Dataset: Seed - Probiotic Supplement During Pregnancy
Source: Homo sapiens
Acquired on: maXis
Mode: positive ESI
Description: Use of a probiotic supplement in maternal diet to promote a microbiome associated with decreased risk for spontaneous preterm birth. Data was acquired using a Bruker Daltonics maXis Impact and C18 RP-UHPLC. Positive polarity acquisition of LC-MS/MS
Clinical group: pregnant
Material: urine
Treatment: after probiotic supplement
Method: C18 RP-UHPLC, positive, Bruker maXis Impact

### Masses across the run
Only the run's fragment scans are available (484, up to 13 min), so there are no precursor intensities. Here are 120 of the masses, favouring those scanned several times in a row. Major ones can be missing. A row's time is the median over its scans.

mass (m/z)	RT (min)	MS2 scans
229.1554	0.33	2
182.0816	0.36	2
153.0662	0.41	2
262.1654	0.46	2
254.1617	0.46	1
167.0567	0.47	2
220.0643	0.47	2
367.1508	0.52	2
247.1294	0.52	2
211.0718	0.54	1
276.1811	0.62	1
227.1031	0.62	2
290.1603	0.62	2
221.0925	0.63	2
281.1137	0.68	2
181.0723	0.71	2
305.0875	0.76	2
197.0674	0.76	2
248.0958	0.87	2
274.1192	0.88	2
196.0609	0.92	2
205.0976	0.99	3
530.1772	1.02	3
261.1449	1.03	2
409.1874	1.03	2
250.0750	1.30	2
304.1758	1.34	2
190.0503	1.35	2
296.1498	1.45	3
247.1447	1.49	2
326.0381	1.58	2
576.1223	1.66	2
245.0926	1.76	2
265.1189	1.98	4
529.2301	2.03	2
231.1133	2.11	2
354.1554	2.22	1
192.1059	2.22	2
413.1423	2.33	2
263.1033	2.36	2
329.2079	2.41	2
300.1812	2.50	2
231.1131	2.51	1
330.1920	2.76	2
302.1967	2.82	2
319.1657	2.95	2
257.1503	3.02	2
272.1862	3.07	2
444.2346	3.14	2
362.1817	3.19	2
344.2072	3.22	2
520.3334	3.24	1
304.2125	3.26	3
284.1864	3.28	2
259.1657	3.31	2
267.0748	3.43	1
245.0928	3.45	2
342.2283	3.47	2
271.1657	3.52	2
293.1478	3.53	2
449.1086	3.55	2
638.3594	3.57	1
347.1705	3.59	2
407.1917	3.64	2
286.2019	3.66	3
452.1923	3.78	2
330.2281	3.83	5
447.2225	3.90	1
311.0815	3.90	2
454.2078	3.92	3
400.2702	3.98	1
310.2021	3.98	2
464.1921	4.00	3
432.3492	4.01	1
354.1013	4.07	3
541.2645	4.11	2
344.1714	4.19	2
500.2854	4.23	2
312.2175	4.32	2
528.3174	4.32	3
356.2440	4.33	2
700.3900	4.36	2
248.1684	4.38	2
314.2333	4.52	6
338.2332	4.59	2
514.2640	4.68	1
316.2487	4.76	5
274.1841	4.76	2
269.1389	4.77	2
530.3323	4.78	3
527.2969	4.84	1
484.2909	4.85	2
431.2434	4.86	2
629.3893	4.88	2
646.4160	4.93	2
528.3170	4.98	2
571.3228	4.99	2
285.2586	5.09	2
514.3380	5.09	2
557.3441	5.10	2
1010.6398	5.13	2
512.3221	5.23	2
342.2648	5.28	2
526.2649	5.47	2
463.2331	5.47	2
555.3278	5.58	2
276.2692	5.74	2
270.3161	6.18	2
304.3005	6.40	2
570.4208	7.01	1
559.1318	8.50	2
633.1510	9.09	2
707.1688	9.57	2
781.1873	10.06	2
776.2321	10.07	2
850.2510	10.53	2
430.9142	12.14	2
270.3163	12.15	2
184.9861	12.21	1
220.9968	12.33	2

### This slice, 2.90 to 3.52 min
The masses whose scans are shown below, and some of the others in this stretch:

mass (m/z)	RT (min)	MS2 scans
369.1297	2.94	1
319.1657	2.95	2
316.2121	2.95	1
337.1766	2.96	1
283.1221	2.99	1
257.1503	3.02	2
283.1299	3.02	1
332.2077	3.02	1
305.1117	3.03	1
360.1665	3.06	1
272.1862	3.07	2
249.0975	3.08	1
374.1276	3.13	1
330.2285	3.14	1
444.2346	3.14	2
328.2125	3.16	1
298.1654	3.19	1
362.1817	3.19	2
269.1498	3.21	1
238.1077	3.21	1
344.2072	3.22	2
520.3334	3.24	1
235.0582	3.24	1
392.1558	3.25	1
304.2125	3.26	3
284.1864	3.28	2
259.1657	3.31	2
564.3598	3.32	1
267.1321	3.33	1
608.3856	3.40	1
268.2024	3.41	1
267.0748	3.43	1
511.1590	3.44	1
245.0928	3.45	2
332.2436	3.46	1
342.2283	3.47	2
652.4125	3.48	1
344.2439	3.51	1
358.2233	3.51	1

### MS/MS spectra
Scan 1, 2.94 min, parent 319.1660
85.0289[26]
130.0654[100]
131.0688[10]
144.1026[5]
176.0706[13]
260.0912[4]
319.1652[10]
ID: Tentatively C[N+](C)(C)CC(CC(=O)[O-])OC(=O)Cc1c[nH]c2ccccc12 (C17H22N2O4, [M+H]+). Estimated probability 0.64.
Possible structures for C17H22N2O4 [M+H]+ (probability): C[N+](C)(C)CC(CC(=O)[O-])OC(=O)Cc1c[nH]c2ccccc12, p=0.64; not listed, p=0.36
Peaks: 85.0289: C4H5O2+; 130.0654: C9H8N+; 144.1026: C7H14NO2+; 176.0706: C10H10NO2+; 319.1652: precursor

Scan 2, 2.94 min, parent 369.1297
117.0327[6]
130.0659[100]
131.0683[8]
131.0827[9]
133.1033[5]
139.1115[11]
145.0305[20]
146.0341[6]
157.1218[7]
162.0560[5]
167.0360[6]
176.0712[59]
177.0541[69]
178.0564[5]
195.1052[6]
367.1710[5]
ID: Likely formula C16H17NO8 ([M+NH4]+, ion C16H21N2O8+). A better scan would help confirm this. Estimated probability 0.92.
Possible structures for C16H17NO8 [M+NH4]+ (probability): O=C(O)Cc1cn(C2OC(C(=O)O)C(O)C(O)C2O)c2ccccc12 (in silico), p=0.12; Indolylacetylglucuronide, O=C(Cc1c[nH]c2ccccc12)OC1OC(C(=O)O)C(O)C(O)C1O, p=0.05; not listed, p=0.83
Peaks: 130.0659: C9H8N+; 131.0827: C5H11N2O2+; 139.1115: C9H15O+; 157.1218: C9H17O2+; 162.0560: C9H8NO2+; 176.0712: C10H10NO2+; 177.0541: C10H9O3+

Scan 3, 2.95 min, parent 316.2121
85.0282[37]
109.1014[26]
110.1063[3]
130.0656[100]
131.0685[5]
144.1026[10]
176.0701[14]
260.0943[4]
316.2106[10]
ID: Tentative formulas, best first: C16H30NO5+, score 0.71. If right, neutral C16H29NO5, [M+H]+. If C16H30NO5+: fragments: 144.1026 C7H14NO2+, 130.0656 C9H8N+, 109.1014 C8H13+, 85.0282 C4H5O2+.

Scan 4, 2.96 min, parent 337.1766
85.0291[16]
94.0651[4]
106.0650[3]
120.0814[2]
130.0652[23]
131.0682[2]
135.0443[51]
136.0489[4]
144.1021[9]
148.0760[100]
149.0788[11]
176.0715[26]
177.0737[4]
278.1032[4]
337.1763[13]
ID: Best ion formula, uncertain: C17H25N2O5+. Estimated probability 0.66.
Possible structures for C17H24N2O5 [M+H]+ (probability): C[N+](C)(C)CC(CC(=O)[O-])OC(=O)CCC(=O)Nc1ccccc1 (in silico), p=0.14; not listed, p=0.86
Peaks: 85.0291: C4H5O2+; 94.0651: C6H8N+; 130.0652: C9H8N+; 135.0443: C8H7O2+; 144.1021: C7H14NO2+; 148.0760: C9H10NO+; 176.0715: C10H10NO2+; 337.1763: precursor

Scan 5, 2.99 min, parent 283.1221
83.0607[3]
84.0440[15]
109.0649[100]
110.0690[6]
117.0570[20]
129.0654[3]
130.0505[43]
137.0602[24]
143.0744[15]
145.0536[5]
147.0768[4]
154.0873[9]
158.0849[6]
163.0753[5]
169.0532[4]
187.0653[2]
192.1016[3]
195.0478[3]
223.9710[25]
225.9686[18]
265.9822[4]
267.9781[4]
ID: Fragments with one fitting formula: 137.0602 C8H9O2+, 109.0649 C7H9O+.

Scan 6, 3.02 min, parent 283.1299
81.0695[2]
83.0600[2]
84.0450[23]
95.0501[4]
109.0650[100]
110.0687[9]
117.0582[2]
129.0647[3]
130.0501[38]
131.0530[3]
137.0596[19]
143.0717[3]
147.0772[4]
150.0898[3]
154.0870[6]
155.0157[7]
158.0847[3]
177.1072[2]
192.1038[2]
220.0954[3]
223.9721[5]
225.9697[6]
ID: Likely formula C13H18N2O5 ([M+H]+, ion C13H19N2O5+). Estimated probability 0.87.
Peaks: 84.0450: C4H6NO+; 109.0650: C7H9O+; 130.0501: C5H8NO3+; 137.0596: C8H9O2+; 154.0870: C8H12NO2+

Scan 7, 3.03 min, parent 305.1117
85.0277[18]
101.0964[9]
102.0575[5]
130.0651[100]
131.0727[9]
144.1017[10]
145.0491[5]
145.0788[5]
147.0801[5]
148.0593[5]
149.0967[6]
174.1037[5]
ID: Comes out with scan 6, and together they fit one molecule, C13H18N2O5, as [M+H]+ there and [M+Na]+ here. So this ion is probably C13H18N2NaO5+.
Peaks: 85.0277: C4H5O2+; 101.0964: C6H13O+; 130.0651: C9H8N+; 144.1017: C7H14NO2+; 145.0491: C6H9O4+; 147.0801: C10H11O+; 149.0967: C10H13O+

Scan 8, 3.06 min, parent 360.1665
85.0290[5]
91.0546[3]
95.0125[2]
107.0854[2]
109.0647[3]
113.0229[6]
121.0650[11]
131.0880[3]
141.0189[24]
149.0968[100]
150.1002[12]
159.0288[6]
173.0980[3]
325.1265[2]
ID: Likely formula C16H22O8 ([M+NH4]+, ion C16H26NO8+). Estimated probability 0.94.
Peaks: 85.0290: C4H5O2+; 113.0229: C5H5O3+; 121.0650: C8H9O+; 141.0189: C6H5O4+; 149.0968: C10H13O+; 159.0288: C6H7O5+

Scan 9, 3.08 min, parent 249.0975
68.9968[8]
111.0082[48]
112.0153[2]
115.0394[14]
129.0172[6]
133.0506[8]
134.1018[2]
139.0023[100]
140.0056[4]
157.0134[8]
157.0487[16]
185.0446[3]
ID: Likely formula C10H16O7 ([M+H]+, ion C10H17O7+). Some main peaks are unassigned, so the spectrum may be mixed.

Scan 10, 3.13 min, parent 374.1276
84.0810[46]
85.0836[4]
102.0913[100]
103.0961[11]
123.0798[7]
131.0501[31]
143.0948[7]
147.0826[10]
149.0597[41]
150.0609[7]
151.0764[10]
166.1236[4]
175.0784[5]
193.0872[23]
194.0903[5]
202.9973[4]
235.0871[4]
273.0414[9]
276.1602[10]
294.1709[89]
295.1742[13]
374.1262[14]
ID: Likely formula C16H23NO7S ([M+H]+, ion C16H24NO7S+). Estimated probability 0.91.
Possible structures for C16H23NO7S [M+H]+ (probability): O=C(CCCCc1ccc(O)c(OS(=O)(=O)O)c1)N1CCC(O)CC1, p=0.46; O=C(CCCCc1ccc(O)c(OS(=O)(=O)O)c1)N1CCCC(O)C1 (in silico), p=0.03; not listed, p=0.51
Peaks: 84.0810: C5H10N+; 102.0913: C5H12NO+; 123.0798: C8H11O+; 131.0501: C9H7O+; 149.0597: C9H9O2+; 151.0764: C9H11O2+; 166.1236: C10H16NO+; 175.0784: C8H15O2S+; 193.0872: C11H13O3+; 276.1602: C16H22NO3+ (H2O4S lost); 294.1709: C16H24NO4+ (SO3 lost); 374.1262: precursor

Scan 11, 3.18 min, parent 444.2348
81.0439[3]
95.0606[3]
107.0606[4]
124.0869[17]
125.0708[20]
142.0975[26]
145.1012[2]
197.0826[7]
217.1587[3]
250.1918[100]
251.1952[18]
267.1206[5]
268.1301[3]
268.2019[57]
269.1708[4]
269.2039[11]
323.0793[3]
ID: Likely formula C20H33N3O8 ([M+H]+, ion C20H34N3O8+). Estimated probability 0.96.
Possible structures for C20H33N3O8 [M+H]+ (probability): CCCCCCCC(=O)NC(COC1OC(C(=O)O)C(O)C(O)C1O)Cc1cnc[nH]1 (in silico), p=0.13; not listed, p=0.87
Peaks: 107.0606: C6H7N2+; 124.0869: C6H10N3+; 125.0708: C6H9N2O+; 142.0975: C6H12N3O+; 250.1918: C14H24N3O+; 268.2019: C14H26N3O2+

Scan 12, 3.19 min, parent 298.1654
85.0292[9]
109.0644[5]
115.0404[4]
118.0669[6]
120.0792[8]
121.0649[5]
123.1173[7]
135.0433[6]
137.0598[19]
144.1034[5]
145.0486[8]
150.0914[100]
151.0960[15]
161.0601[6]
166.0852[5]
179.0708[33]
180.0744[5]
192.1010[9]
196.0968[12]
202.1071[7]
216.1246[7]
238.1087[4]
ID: Best ion formula, uncertain: C15H24NO5+. May be an in-source fragment. Estimated probability 0.82.
Peaks: 85.0292: C4H5O2+; 109.0644: C7H9O+; 121.0649: C8H9O+; 123.1173: C9H15+; 137.0598: C8H9O2+; 150.0914: C9H12NO+; 161.0601: C10H9O2+; 179.0708: C10H11O3+; 196.0968: C10H14NO3+; 202.1071: C9H16NO4+ (C6H8O lost); 238.1087: C12H16NO4+ (C3H8O lost)

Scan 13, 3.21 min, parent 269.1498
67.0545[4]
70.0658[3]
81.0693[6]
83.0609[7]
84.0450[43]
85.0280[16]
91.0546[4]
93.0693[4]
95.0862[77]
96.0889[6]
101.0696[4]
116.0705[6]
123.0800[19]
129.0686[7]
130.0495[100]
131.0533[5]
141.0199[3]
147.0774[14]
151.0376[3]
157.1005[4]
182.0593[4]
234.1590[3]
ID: Likely formula C13H20N2O4 ([M+H]+, ion C13H21N2O4+). Estimated probability 0.73.
Peaks: 81.0693: C6H9+; 83.0609: C4H7N2+; 84.0450: C4H6NO+; 85.0280: C4H5O2+; 93.0693: C7H9+; 95.0862: C7H11+; 116.0705: C5H10NO2+; 123.0800: C8H11O+; 130.0495: C5H8NO3+; 147.0774: C5H11N2O3+

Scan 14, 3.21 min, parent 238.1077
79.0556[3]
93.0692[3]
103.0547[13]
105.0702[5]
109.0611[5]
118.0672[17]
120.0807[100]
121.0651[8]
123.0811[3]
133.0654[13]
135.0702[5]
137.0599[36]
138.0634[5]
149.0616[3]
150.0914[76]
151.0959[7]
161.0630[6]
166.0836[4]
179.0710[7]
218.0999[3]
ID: Likely formula C12H15NO4 ([M+H]+, ion C12H16NO4+). Estimated probability 0.98.
Peaks: 103.0547: C8H7+; 105.0702: C8H9+; 120.0807: C8H10N+; 121.0651: C8H9O+; 133.0654: C9H9O+; 137.0599: C8H9O2+; 150.0914: C9H12NO+ (C3H4O3 lost); 179.0710: C10H11O3+ (C2H5NO lost)

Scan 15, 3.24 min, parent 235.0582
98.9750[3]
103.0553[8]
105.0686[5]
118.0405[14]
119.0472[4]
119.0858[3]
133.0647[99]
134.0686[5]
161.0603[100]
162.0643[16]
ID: The ion is C10H12NaO5+. Another ion of the same compound would help confirm this. Estimated probability 0.93.
Peaks: 103.0553: C8H7+; 133.0647: C9H9O+; 161.0603: C10H9O2+

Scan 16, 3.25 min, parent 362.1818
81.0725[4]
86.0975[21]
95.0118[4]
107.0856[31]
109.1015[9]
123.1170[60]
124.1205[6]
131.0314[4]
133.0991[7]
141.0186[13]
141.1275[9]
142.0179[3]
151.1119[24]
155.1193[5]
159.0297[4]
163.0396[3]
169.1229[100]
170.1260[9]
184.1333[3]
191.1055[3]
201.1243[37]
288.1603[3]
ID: The ion is C16H28NO8+. Estimated probability 0.94.
Peaks: 107.0856: C8H11+; 109.1015: C8H13+; 123.1170: C9H15+; 141.0186: C6H5O4+; 141.1275: C9H17O+; 151.1119: C10H15O+; 169.1229: C10H17O2+

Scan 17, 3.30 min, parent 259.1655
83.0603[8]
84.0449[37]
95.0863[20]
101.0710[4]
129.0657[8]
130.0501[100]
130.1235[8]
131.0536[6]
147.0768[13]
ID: Tentatively 4-methylhexanoylglutamine, CCC(C)CCC(=O)NC(CCC(N)=O)C(=O)O or a related isomer (C12H22N2O4, [M+H]+). Estimated probability 0.53. Likely class: Carboxylic acids and derivatives.
Peaks: 83.0603: C4H7N2+; 84.0449: C4H6NO+; 95.0863: C7H11+; 101.0710: C4H9N2O+; 129.0657: C5H9N2O2+; 130.0501: C5H8NO3+; 130.1235: C7H16NO+; 147.0768: C5H11N2O3+

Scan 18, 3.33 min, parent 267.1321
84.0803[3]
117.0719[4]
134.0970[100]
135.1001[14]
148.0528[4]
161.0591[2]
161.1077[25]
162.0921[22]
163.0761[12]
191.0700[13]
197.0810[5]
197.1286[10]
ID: Best ion formula, uncertain: C11H20N2NaO4+. The call may need more than this one scan. Estimated probability 0.79.
Possible structures for C11H20N2O4 [M+Na]+ (probability): CC(=O)NCCCCCC(NC(C)=O)C(=O)O (in silico), p=0.06; CC(=O)NC(CCCCN(C)C(C)=O)C(=O)O (in silico), p=0.05; not listed, p=0.89
Peaks: 134.0970: C9H12N+; 161.1077: C10H13N2+; 162.0921: C10H12NO+; 163.0761: C10H11O2+; 197.0810: C10H13O4+; 197.1286: C10H17N2O2+ (CH3NaO2 lost)

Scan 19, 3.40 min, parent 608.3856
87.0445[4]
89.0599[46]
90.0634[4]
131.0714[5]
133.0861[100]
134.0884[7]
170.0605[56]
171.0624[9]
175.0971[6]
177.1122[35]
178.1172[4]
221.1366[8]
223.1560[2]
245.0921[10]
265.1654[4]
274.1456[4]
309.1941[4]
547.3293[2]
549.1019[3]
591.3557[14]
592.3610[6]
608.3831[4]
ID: The ion is C26H58NO14+. Estimated probability 1.00.
Peaks: 89.0599: C4H9O2+; 131.0714: C6H11O3+; 133.0861: C6H13O3+; 170.0605: C11H8NO+; 175.0971: C8H15O4+; 177.1122: C8H17O4+; 265.1654: C12H25O6+; 608.3831: precursor

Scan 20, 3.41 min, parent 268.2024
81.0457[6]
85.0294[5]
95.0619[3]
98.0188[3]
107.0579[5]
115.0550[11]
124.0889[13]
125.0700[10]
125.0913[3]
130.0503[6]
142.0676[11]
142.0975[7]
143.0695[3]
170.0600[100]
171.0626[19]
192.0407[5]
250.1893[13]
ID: Fragments with one fitting formula: 142.0975 C6H12N3O+.

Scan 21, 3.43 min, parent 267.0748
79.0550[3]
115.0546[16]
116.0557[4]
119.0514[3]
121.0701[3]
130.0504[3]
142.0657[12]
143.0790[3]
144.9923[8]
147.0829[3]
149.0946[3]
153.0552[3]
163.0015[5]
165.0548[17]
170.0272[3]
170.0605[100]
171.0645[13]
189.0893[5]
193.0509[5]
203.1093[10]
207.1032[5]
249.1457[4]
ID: Best ion formula, uncertain: C13H12N2NaO3+. Estimated probability 0.78.
Possible structures for C13H12N2O3 [M+Na]+ (probability): 2-[3-(1H-indol-2-yl)prop-2-enoylamino]acetic acid, O=C(O)CNC(=O)C=Cc1cc2ccccc2[nH]1, p=0.15; Indolyl-3-acryloylglycine, O=C(O)CNC(=O)C=Cc1c[nH]c2ccccc12, p=0.05; not listed, p=0.80
Peaks: 115.0546: C9H7+; 142.0657: C10H8N+; 165.0548: C9H9O3+; 170.0605: C11H8NO+ (C2H4NNaO2 lost)

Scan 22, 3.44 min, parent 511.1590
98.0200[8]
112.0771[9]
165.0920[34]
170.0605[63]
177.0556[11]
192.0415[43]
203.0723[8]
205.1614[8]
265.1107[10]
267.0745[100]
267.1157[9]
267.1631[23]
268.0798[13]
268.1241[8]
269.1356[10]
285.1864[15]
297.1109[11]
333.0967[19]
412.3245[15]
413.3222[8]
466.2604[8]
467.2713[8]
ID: Best ion formula, uncertain: C26H24N4NaO6+. A better scan would help confirm this. Estimated probability 0.79.
Peaks: 165.0920: C10H13O2+; 170.0605: C11H8NO+; 177.0556: C10H9O3+; 267.0745: C13H12N2NaO3+; 267.1631: C18H21NO+•; 333.0967: C16H14N4NaO3+

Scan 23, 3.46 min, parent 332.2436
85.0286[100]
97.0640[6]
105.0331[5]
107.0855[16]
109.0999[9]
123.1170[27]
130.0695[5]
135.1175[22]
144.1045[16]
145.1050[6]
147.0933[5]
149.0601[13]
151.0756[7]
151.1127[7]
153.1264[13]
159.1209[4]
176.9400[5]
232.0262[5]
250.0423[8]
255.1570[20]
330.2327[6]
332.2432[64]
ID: The ion is C17H34NO5+. Estimated probability 1.00. Likely class: Fatty Acyls.
Peaks: 85.0286: C4H5O2+; 97.0640: C6H9O+; 105.0331: C7H5O+; 107.0855: C8H11+; 123.1170: C9H15+; 135.1175: C10H15+; 149.0601: C9H9O2+; 151.0756: C9H11O2+; 151.1127: C10H15O+; 332.2432: precursor

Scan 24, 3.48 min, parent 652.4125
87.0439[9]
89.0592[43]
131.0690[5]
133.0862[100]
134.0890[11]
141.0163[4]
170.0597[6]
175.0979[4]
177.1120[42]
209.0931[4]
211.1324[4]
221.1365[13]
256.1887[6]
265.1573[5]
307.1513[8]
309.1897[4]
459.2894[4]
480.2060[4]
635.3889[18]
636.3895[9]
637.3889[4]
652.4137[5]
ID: Likely HO-PEG14-OH, OCCOCCOCCOCCOCCOCCOCCOCCOCCOCCOCCOCCOCCOCCO (C28H58O15, [M+NH4]+). Estimated probability 0.84.
Possible structures for C28H58O15 [M+NH4]+ (probability): HO-PEG14-OH, OCCOCCOCCOCCOCCOCCOCCOCCOCCOCCOCCOCCOCCOCCO, p=0.84; not listed, p=0.16
Peaks: 87.0439: C4H7O2+; 89.0592: C4H9O2+ from *CCOCCO; 133.0862: C6H13O3+ from *CCOCCOCCO; 170.0597: C11H8NO+; 177.1120: C8H17O4+ from *CCOCCOCCOCCO; 652.4137: precursor

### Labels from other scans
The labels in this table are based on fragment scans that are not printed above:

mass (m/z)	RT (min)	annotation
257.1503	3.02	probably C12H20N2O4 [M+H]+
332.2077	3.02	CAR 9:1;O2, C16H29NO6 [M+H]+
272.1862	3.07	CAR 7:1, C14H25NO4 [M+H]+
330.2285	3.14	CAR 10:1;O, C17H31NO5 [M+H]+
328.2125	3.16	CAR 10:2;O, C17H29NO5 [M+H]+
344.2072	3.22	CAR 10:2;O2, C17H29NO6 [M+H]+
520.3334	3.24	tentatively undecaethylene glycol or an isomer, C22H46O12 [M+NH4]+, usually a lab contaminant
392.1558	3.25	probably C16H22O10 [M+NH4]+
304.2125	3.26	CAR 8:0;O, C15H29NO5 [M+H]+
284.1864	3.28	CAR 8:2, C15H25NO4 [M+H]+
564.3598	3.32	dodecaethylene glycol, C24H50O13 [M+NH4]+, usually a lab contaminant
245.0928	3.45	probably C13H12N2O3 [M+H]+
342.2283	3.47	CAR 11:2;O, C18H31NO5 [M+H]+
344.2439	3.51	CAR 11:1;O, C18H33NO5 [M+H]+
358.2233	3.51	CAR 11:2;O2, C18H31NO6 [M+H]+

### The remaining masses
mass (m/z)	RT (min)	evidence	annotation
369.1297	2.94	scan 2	probably C16H17NO8 [M+NH4]+
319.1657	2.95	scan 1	tentatively C[N+](C)(C)CC(CC(=O)[O-])OC(=O)Cc1c[nH]c2ccccc12, C17H22N2O4 [M+H]+
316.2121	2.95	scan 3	unassigned
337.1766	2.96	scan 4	tentatively C17H25N2O5+
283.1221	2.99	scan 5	unassigned
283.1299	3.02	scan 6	probably C13H18N2O5 [M+H]+
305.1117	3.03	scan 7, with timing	probably [M+Na]+ of the molecule that gives 283.1299 (C13H18N2O5)
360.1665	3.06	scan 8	probably C16H22O8 [M+NH4]+
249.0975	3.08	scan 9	probably C10H16O7 [M+H]+ (the spectrum may be mixed)
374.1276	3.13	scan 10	probably C16H23NO7S [M+H]+
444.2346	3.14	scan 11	probably C20H33N3O8 [M+H]+
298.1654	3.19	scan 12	tentatively C15H24NO5+
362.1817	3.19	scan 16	C16H28NO8+
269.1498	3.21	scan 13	probably C13H20N2O4 [M+H]+
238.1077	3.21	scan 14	probably C12H15NO4 [M+H]+
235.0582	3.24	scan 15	probably C10H12NaO5+
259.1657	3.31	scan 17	tentatively 4-methylhexanoylglutamine or an isomer, C12H22N2O4 [M+H]+
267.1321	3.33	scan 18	tentatively C11H20N2NaO4+
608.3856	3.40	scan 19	C26H58NO14+
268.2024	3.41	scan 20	unassigned
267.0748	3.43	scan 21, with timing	probably [M+Na]+ of the molecule that gives 245.0928 (C13H12N2O3)
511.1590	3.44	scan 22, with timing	probably [2M+Na]+ of the molecule that gives 245.0928 (C13H12N2O3)
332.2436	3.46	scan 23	C17H34NO5+
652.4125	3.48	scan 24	likely HO-PEG14-OH, C28H58O15 [M+NH4]+, usually a lab contaminant

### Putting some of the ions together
- At 3.02 min, 2 masses probably come from one molecule, C13H18N2O5: 283.1299 [M+H]+ and 305.1117 [M+Na]+.
- At 3.45 min, 3 masses probably come from one molecule, C13H12N2O3: 245.0928 [M+H]+, 267.0748 [M+Na]+ and 511.1590 [2M+Na]+.